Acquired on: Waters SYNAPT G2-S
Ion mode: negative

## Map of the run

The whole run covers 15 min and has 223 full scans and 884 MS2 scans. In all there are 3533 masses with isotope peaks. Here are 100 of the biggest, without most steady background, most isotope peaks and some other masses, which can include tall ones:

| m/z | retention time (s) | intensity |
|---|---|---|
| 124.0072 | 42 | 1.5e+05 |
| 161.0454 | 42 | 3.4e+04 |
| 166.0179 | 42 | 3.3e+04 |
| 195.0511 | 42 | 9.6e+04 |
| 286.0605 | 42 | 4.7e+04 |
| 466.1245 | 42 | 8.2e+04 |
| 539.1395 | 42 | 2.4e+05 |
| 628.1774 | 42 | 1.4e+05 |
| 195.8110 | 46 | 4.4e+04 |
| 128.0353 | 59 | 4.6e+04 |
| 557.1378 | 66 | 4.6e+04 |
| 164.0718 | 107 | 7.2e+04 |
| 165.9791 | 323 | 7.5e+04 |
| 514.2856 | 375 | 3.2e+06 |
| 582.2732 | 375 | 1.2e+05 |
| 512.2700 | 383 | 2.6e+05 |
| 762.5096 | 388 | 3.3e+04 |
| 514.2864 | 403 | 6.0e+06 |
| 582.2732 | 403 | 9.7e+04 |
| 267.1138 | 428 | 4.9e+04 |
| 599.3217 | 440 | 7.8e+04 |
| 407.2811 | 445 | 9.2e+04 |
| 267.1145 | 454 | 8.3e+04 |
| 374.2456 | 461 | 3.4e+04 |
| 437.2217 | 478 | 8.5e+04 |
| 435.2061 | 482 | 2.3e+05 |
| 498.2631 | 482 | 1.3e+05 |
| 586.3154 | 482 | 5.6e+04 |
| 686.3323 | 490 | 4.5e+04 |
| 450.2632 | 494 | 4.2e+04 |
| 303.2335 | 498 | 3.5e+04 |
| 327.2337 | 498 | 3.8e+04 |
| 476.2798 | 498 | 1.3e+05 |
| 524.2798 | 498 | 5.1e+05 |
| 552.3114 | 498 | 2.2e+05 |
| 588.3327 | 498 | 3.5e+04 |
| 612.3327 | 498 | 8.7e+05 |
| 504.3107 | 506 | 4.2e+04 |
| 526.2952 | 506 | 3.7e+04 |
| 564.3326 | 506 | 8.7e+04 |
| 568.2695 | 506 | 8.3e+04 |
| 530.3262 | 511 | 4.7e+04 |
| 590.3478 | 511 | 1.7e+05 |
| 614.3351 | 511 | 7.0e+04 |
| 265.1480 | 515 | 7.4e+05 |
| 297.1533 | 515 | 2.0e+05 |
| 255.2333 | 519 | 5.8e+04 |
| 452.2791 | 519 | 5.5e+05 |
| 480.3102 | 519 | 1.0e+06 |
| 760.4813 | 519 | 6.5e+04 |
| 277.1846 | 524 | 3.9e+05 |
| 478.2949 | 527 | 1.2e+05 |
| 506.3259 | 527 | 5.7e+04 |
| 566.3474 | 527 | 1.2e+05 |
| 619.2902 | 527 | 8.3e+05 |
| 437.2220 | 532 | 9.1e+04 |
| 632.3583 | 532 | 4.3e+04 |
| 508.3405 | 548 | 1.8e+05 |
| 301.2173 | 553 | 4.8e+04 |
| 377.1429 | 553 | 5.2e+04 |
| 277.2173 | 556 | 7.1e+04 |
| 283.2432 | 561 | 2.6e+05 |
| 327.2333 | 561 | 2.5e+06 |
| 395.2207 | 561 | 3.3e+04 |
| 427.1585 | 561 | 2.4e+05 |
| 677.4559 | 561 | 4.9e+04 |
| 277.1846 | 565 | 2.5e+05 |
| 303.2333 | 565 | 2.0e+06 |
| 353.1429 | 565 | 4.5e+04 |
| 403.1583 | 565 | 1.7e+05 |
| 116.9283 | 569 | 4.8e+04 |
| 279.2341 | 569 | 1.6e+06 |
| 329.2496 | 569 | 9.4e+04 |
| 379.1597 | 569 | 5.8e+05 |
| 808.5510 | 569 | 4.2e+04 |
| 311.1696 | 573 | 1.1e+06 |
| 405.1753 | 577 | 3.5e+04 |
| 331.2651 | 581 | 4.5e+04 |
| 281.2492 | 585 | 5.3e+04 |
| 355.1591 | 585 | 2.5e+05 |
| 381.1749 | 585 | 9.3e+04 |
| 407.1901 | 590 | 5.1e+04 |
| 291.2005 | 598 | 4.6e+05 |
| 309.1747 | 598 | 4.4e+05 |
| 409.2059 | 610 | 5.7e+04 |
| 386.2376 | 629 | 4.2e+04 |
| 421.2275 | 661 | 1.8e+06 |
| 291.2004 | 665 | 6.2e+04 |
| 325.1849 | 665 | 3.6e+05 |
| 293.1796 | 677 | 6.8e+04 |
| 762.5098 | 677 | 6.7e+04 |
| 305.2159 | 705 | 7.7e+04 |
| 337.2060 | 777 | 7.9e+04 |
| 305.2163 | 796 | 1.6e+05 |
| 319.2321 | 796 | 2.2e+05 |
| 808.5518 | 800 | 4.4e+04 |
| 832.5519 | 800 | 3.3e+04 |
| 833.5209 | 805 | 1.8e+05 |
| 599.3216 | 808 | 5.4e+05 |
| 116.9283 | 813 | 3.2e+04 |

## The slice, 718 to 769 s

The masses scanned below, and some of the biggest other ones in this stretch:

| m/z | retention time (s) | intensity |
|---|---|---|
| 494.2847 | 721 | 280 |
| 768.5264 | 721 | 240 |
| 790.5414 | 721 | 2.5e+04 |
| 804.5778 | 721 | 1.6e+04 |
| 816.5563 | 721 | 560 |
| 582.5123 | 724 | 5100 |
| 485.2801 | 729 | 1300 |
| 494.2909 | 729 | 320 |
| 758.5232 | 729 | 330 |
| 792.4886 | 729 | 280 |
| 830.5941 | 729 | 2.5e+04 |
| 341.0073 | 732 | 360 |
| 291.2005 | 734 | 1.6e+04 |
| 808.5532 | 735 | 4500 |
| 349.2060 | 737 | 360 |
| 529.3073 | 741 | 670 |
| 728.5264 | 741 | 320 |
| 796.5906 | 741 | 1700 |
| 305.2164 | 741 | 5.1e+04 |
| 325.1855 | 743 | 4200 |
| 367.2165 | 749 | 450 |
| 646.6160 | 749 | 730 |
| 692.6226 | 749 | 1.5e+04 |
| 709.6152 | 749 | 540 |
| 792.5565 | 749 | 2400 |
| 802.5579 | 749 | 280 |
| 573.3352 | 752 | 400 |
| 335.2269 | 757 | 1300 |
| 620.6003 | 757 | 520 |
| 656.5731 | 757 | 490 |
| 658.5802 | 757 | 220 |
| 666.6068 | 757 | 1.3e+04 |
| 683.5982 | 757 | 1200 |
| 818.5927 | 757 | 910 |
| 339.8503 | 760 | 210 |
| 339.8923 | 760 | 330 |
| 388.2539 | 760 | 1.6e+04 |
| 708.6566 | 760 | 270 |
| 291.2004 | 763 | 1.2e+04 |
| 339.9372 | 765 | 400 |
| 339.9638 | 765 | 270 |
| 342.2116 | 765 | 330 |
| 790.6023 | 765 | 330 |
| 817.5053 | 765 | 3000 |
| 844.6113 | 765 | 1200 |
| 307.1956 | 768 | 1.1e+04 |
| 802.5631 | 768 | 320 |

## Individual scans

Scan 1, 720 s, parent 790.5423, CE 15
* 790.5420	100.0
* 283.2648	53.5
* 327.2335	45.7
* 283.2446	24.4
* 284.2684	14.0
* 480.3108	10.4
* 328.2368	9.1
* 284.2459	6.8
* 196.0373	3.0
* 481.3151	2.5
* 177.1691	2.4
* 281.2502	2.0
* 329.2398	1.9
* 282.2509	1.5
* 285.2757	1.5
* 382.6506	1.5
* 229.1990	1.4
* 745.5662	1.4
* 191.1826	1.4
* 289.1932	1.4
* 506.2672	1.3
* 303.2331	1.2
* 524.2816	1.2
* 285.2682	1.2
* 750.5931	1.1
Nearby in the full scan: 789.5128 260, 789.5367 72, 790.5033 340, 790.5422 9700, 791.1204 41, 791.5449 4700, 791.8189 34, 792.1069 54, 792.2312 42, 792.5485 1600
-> [M-H]- of PE 18:0_22:6, C45H78NO8P (rule-based lipid annotation).
Fragment ions:
  m/z 790.5420 C45H77NO8P- precursor
  m/z 480.3108 C23H47NO7P-
  m/z 327.2335 C22H31O2-
  m/z 283.2648 C18H35O2-
  m/z 196.0373 C5H11NO5P-

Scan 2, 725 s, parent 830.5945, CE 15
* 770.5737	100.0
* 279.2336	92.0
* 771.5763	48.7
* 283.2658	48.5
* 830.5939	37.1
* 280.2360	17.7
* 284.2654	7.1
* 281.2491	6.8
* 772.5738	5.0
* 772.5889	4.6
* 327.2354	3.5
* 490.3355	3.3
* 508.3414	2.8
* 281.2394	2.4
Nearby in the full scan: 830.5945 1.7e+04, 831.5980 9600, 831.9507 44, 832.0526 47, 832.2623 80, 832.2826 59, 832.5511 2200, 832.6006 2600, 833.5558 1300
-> phosphatidylcholine; PC 18:0_18:2; C44H84NO8P; [M+HCOO]-.
Fragment ions:
  m/z 830.5939 C45H85NO10P- precursor
  m/z 772.5889 C43H83NO8P- (C2H2O2 lost)
  m/z 770.5737 C43H81NO8P- (C2H4O2 lost)
  m/z 281.2491 C18H33O2-
  m/z 279.2336 C18H31O2-

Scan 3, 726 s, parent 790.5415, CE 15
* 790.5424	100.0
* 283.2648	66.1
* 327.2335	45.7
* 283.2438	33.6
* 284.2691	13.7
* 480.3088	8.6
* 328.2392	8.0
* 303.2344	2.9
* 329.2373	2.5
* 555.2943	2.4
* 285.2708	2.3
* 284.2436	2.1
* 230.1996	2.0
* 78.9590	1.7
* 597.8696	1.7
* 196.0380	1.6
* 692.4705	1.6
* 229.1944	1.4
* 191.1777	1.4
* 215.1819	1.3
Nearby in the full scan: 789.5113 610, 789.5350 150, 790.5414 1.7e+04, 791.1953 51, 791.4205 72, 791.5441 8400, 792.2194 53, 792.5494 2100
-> The fragments point to phosphatidylethanolamine: PE 18:0_22:6, C45H78NO8P, [M-H]-. Chain lengths come from the fragments; sn-positions and double-bond positions are open.
Fragment ions:
  m/z 790.5424 C45H77NO8P- precursor
  m/z 480.3088 C23H47NO7P-
  m/z 327.2335 C22H31O2-
  m/z 283.2648 C18H35O2-
  m/z 283.2438 C21H31-

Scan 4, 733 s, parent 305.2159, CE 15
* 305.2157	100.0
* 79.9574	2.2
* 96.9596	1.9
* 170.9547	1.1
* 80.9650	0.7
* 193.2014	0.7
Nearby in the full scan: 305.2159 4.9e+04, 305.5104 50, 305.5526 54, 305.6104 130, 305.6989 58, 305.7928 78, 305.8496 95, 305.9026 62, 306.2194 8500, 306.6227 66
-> Tentatively 1-Hexadecanesulfonic acid, CCCCCCCCCCCCCCCCS(=O)(=O)O or a related isomer (C16H34O3S, [M-H]-).

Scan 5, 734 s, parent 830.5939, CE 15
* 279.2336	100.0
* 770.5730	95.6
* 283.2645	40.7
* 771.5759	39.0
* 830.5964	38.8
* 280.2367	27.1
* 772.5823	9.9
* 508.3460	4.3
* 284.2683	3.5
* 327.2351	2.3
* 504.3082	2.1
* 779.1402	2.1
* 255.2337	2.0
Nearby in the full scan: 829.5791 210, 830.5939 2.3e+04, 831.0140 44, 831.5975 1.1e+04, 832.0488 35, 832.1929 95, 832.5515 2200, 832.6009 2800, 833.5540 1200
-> The fragments point to phosphatidylcholine: PC 18:0_18:2, C44H84NO8P, [M+HCOO]-.
Fragment ions:
  m/z 830.5964 C45H85NO10P- precursor
  m/z 770.5730 C43H81NO8P- (C2H4O2 lost)
  m/z 283.2645 C18H35O2-
  m/z 279.2336 C18H31O2-

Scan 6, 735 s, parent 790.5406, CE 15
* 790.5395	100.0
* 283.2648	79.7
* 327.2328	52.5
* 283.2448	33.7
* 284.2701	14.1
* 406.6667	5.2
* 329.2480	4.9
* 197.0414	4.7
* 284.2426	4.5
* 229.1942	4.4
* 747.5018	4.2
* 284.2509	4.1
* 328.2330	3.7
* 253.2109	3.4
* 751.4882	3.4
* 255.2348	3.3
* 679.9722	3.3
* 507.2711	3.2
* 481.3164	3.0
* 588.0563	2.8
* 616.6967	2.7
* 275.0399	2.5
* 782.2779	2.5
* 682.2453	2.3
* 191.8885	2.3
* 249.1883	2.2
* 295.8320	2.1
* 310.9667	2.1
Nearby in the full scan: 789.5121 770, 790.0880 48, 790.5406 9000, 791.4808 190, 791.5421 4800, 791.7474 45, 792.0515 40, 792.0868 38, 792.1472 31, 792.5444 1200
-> Ion C45H77NO8P-, likely [M-H]- of C45H78NO8P; structure open. Estimated probability 0.94. Class: Glycerophospholipids.
Fragment ions:
  m/z 790.5395 C45H77NO8P- precursor
  m/z 329.2480 C22H33O2-
  m/z 327.2328 C22H31O2-
  m/z 283.2648 C18H35O2-

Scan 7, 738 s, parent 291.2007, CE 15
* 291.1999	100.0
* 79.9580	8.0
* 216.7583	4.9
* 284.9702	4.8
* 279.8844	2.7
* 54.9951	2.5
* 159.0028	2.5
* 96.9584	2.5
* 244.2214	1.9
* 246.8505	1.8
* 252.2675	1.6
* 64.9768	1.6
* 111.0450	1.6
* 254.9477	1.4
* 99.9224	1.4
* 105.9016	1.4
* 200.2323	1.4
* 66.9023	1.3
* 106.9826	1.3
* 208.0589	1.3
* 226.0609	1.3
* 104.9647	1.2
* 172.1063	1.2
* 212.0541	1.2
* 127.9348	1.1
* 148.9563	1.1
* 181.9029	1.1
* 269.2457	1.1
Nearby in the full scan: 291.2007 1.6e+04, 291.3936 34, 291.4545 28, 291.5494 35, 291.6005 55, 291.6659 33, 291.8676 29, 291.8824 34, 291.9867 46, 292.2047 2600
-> Tentative composition C15H31O3S-.

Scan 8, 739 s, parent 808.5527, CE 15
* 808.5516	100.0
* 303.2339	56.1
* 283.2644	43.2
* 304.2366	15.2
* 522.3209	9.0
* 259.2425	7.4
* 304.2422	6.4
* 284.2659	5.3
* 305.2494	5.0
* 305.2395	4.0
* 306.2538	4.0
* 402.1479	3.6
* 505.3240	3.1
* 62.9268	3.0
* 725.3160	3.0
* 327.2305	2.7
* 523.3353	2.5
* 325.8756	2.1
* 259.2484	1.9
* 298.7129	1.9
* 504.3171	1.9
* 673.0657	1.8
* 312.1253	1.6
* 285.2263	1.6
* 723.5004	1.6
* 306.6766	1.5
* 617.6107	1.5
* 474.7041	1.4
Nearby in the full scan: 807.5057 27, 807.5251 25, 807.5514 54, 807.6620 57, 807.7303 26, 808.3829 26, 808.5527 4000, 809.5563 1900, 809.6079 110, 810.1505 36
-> Ion C45H79NO9P-, likely [M-H]- of C45H80NO9P; structure open. Estimated probability 0.89. Class: Glycerophospholipids.
Candidates for C45H80NO9P [M-H]-, with the chance of each:
  0.15 CCCCCCC=CCC=CCC=CCC=CCCC(=O)OC(COC(=O)CCCCCCCCCCCCCCCCC)COP(=O)(O)OCC(N)C(C)=O
  0.05 CCC=CCC=CCC=CCC=CCCCCCCC(=O)OCC(COP(=O)(O)OCCNC(=O)CCCCC)OC(=O)CCCCCCCCCCCCC
  0.05 CCCCCC=CCC=CCC=CCC=CCCCC(=O)OC(COC(=O)CCCCCCCCCCCCCCCCC)COP(=O)(O)OCCNC(C)=O (in silico)
  0.03 CCCCCC=CCC=CCC=CCC=CCCCC(=O)OCC(COP(=O)(O)OCCNC(=O)CCCCCCCCCCCCCCCCC)OC(C)=O
  0.72 something else
Fragment ions:
  m/z 808.5516 C45H79NO9P- precursor
  m/z 522.3209 C25H49NO8P-
  m/z 402.1479 C21H25NO5P-
  m/z 327.2305 C15H36O5P-
  m/z 305.2494 C20H33O2-
  m/z 303.2339 C20H31O2-
  m/z 283.2644 C18H35O2-
  m/z 259.2425 C19H31-

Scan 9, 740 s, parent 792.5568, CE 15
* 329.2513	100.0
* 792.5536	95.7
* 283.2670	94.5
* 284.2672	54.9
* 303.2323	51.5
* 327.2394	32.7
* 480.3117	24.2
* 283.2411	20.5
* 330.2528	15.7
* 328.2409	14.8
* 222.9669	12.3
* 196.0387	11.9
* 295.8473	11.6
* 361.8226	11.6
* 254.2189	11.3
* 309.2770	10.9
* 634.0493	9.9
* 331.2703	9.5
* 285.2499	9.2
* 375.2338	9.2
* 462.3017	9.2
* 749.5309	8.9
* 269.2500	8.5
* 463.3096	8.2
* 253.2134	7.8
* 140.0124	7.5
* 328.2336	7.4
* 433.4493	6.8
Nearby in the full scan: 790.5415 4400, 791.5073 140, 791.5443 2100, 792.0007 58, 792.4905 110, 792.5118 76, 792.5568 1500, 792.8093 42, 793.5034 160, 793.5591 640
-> Tentative composition C45H79NO8P-. This spectrum alone may not be enough to confirm it.

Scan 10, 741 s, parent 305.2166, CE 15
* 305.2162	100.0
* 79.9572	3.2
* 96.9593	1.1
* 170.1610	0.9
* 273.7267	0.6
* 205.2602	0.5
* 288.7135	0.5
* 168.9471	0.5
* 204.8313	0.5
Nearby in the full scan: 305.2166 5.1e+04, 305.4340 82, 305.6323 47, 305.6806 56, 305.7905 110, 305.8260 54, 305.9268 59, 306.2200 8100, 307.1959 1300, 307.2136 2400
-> Tentative composition C16H33O3S-.

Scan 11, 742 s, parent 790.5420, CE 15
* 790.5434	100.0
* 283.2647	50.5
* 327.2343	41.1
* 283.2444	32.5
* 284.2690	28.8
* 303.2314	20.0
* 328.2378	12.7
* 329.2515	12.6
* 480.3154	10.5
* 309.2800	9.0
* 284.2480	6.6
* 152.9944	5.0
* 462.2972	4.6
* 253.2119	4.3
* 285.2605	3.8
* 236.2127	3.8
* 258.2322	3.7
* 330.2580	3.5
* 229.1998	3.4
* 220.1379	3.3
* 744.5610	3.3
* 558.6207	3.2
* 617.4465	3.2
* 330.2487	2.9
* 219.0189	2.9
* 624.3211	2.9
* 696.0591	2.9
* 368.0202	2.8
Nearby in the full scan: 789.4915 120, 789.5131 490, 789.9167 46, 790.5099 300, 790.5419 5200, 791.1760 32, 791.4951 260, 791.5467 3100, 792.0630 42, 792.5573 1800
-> Ion C45H77NO8P-, likely [M-H]- of C45H78NO8P; structure open. Estimated probability 0.91. Class: Glycerophospholipids.
Fragment ions:
  m/z 790.5434 C45H77NO8P- precursor
  m/z 327.2343 C22H31O2-
  m/z 309.2800 C20H37O2-
  m/z 283.2647 C18H35O2-
  m/z 283.2444 C21H31-

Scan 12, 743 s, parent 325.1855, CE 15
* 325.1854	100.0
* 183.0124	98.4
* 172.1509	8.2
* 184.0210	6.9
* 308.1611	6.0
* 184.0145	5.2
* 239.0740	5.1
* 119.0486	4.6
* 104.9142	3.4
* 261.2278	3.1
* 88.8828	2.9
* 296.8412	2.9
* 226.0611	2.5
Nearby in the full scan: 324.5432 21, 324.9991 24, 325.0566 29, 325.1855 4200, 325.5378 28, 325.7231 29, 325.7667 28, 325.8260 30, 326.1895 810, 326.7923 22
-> Tentatively 4-dodecan-6-ylbenzenesulfonic acid, CCCCCCC(CCCCC)c1ccc(S(=O)(=O)O)cc1 or a related isomer (C18H30O3S, [M-H]-). Estimated probability 0.51. Class: Benzene and substituted derivatives. This scan alone may not settle the call.
Fragment ions:
  m/z 325.1854 C18H29O3S- precursor
  m/z 239.0740 C12H15O3S- (C6H14 lost)
  m/z 183.0124 C8H7O3S-

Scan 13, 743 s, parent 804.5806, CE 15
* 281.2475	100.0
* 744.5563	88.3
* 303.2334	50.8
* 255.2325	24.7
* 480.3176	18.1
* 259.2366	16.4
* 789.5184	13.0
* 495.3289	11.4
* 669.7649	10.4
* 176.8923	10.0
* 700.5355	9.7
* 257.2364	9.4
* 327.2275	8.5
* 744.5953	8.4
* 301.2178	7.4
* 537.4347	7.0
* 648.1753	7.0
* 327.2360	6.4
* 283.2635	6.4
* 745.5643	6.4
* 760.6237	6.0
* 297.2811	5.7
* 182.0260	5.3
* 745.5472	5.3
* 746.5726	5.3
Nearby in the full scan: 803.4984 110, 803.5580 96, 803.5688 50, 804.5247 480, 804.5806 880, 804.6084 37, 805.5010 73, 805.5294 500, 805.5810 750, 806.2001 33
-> phosphatidylcholine; PC 16:0_18:1; C42H82NO8P; [M+HCOO]-. Double-bond positions are not determined.
Fragment ions:
  m/z 746.5726 C41H81NO8P- (C2H2O2 lost)
  m/z 744.5563 C41H79NO8P- (C2H4O2 lost)
  m/z 303.2334 C20H31O2-
  m/z 301.2178 C20H29O2-
  m/z 297.2811 C19H37O2-
  m/z 283.2635 C18H35O2-
  m/z 255.2325 C16H31O2-

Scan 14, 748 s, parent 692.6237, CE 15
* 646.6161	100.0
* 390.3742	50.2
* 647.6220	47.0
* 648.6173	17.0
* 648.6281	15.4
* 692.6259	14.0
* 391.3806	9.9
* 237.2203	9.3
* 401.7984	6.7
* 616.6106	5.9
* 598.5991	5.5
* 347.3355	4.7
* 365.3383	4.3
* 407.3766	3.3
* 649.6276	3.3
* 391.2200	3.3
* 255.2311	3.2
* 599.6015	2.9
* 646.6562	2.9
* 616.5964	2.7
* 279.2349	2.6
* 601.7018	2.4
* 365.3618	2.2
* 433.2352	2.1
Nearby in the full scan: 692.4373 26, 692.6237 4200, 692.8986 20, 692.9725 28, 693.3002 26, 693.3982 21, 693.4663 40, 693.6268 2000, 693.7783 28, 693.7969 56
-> Losses from the precursor: CH2O2 to 646.6161. Candidate ion formulas, none certain: C43H82NO5- 0.48. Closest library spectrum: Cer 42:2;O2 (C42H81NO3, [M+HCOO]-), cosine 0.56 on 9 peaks; too weak to name it.

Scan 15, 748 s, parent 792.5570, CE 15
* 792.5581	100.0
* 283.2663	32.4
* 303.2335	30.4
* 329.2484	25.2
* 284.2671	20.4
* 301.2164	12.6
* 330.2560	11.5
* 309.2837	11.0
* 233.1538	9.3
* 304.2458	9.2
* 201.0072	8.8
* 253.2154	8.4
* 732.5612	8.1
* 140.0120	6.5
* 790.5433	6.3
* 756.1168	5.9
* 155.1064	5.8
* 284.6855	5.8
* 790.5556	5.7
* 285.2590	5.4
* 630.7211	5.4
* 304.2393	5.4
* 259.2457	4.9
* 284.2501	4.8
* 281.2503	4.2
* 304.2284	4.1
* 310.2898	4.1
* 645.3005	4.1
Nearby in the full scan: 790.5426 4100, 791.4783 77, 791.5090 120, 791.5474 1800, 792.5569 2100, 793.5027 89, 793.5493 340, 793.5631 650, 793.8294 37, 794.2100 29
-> PE 18:0_22:5, C45H80NO8P, [M-H]-; phosphatidylethanolamine by its class-specific fragments.
Fragment ions:
  m/z 792.5581 C45H79NO8P- precursor
  m/z 330.2560 C22H34O2-•
  m/z 329.2484 C22H33O2-
  m/z 304.2284 C19H30NO2-
  m/z 303.2335 C20H31O2-
  m/z 285.2590 C21H33-
  m/z 140.0120 C2H7NO4P-

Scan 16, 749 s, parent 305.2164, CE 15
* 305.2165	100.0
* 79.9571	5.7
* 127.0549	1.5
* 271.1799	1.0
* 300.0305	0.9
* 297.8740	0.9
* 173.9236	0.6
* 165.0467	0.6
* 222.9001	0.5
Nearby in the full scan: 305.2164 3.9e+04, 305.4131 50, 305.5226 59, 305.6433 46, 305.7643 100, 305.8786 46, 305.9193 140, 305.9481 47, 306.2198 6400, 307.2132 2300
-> Tentative composition C16H33O3S-. Estimated probability 0.66. Class: Organic sulfonic acids and derivatives.
Candidates for C16H34O3S [M-H]-, with the chance of each:
  0.50 1-Hexadecanesulfonic acid, CCCCCCCCCCCCCCCCS(=O)(=O)O
  0.50 something else

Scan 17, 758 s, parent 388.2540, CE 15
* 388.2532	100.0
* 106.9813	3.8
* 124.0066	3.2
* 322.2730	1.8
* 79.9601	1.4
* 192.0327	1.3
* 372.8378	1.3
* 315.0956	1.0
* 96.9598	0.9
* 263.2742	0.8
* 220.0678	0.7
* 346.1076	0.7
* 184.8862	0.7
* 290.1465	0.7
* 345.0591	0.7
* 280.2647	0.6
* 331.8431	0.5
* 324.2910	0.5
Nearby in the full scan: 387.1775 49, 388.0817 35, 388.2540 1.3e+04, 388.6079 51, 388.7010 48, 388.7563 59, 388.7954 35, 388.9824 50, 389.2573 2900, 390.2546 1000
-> Tentative composition C20H38NO4S-. This scan alone may not settle the call.

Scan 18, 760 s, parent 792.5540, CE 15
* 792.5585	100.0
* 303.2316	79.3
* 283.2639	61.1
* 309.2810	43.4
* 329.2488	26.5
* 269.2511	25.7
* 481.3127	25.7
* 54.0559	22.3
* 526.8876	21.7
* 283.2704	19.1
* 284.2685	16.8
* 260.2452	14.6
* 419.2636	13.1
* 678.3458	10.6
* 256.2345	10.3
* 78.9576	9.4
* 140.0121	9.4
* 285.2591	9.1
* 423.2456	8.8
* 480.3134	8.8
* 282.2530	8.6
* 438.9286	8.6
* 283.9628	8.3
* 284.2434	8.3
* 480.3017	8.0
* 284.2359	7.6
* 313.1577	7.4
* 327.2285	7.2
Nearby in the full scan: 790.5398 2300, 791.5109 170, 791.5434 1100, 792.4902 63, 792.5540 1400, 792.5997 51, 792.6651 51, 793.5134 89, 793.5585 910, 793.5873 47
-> PE 40:5, C45H80NO8P, [M-H]-; phosphatidylethanolamine by its class-specific fragments.
Fragment ions:
  m/z 792.5585 C45H79NO8P- precursor
  m/z 480.3017 C27H45O5P-•
  m/z 419.2636 C31H33N-•
  m/z 329.2488 C22H33O2-
  m/z 313.1577 C16H26O4P-
  m/z 309.2810 C20H37O2-
  m/z 285.2591 C21H33-
  m/z 283.2639 C18H35O2-
  m/z 140.0121 C2H7NO4P-

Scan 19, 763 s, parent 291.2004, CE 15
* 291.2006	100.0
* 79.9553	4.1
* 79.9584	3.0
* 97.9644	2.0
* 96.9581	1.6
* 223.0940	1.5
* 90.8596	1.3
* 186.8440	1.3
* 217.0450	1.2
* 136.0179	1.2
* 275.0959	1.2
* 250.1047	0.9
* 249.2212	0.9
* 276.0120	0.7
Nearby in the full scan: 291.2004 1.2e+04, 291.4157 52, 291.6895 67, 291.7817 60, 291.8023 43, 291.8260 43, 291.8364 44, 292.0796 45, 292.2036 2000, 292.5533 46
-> The ion is C15H31O3S-. This scan alone may not settle the call.

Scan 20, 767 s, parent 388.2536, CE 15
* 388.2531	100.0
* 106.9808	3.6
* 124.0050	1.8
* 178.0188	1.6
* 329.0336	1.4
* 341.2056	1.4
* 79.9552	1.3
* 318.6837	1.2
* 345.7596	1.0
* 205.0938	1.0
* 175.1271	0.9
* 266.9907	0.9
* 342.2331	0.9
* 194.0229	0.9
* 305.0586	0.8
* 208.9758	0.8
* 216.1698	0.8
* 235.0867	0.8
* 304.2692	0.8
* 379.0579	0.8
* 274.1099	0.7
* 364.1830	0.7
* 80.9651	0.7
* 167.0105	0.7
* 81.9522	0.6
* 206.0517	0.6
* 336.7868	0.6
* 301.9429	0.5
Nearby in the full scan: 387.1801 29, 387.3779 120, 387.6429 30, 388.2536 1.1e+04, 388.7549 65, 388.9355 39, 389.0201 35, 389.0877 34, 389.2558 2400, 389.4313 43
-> A weak lead: FA 18:1 amide of taurine, C20H39NO4S, [M-H]-.

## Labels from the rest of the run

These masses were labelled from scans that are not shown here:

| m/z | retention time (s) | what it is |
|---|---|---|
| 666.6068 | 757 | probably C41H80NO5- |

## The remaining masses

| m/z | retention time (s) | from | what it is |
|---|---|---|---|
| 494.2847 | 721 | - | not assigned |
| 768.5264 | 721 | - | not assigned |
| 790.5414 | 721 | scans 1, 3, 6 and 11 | PE 18:0_22:6, C45H78NO8P [M-H]- |
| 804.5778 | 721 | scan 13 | PC 16:0_18:1, C42H82NO8P [M+HCOO]- |
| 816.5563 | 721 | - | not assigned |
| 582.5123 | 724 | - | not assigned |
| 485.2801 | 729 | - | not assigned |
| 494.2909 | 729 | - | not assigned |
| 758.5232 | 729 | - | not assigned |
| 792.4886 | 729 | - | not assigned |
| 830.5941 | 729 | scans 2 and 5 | PC 18:0_18:2, C44H84NO8P [M+HCOO]- |
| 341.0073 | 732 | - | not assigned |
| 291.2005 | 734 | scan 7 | tentatively C15H31O3S- |
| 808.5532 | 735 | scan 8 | probably C45H80NO9P [M-H]- |
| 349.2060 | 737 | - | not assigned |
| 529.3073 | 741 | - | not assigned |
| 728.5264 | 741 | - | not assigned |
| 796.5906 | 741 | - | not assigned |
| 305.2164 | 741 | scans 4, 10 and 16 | tentatively 1-Hexadecanesulfonic acid or an isomer, C16H34O3S [M-H]-, usually a lab contaminant |
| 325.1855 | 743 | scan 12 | tentatively 4-dodecan-6-ylbenzenesulfonic acid or an isomer, C18H30O3S [M-H]-, usually a lab contaminant |
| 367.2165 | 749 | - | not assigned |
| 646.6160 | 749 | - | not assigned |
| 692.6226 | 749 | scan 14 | not assigned |
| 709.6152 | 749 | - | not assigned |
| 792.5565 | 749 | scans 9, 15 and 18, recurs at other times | PE 18:0_22:5, C45H80NO8P [M-H]- (perhaps background, or a peak's tail) |
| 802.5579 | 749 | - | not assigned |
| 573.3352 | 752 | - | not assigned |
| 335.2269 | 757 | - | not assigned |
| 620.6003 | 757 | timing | probably [M-H]- of the molecule that gives 666.6068 (C40H79NO3) |
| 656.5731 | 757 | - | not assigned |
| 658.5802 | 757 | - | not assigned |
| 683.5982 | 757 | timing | probably [M+NO3]- of the molecule that gives 666.6068 (C40H79NO3) |
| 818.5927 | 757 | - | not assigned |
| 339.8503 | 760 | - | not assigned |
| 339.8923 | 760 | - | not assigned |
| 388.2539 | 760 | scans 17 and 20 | tentatively FA 18:1 amide of taurine, C20H39NO4S [M-H]- |
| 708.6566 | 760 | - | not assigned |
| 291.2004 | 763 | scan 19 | probably C15H31O3S- |
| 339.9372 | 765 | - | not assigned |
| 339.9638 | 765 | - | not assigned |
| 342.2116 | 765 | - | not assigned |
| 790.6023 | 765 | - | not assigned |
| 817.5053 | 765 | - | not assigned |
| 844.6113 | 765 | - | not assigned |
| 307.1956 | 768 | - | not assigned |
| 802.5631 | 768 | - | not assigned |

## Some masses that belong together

- At 757 s, 3 masses probably come from one molecule, C40H79NO3: 666.6068 [M+HCOO]-, 620.6003 [M-H]- and 683.5982 [M+NO3]-.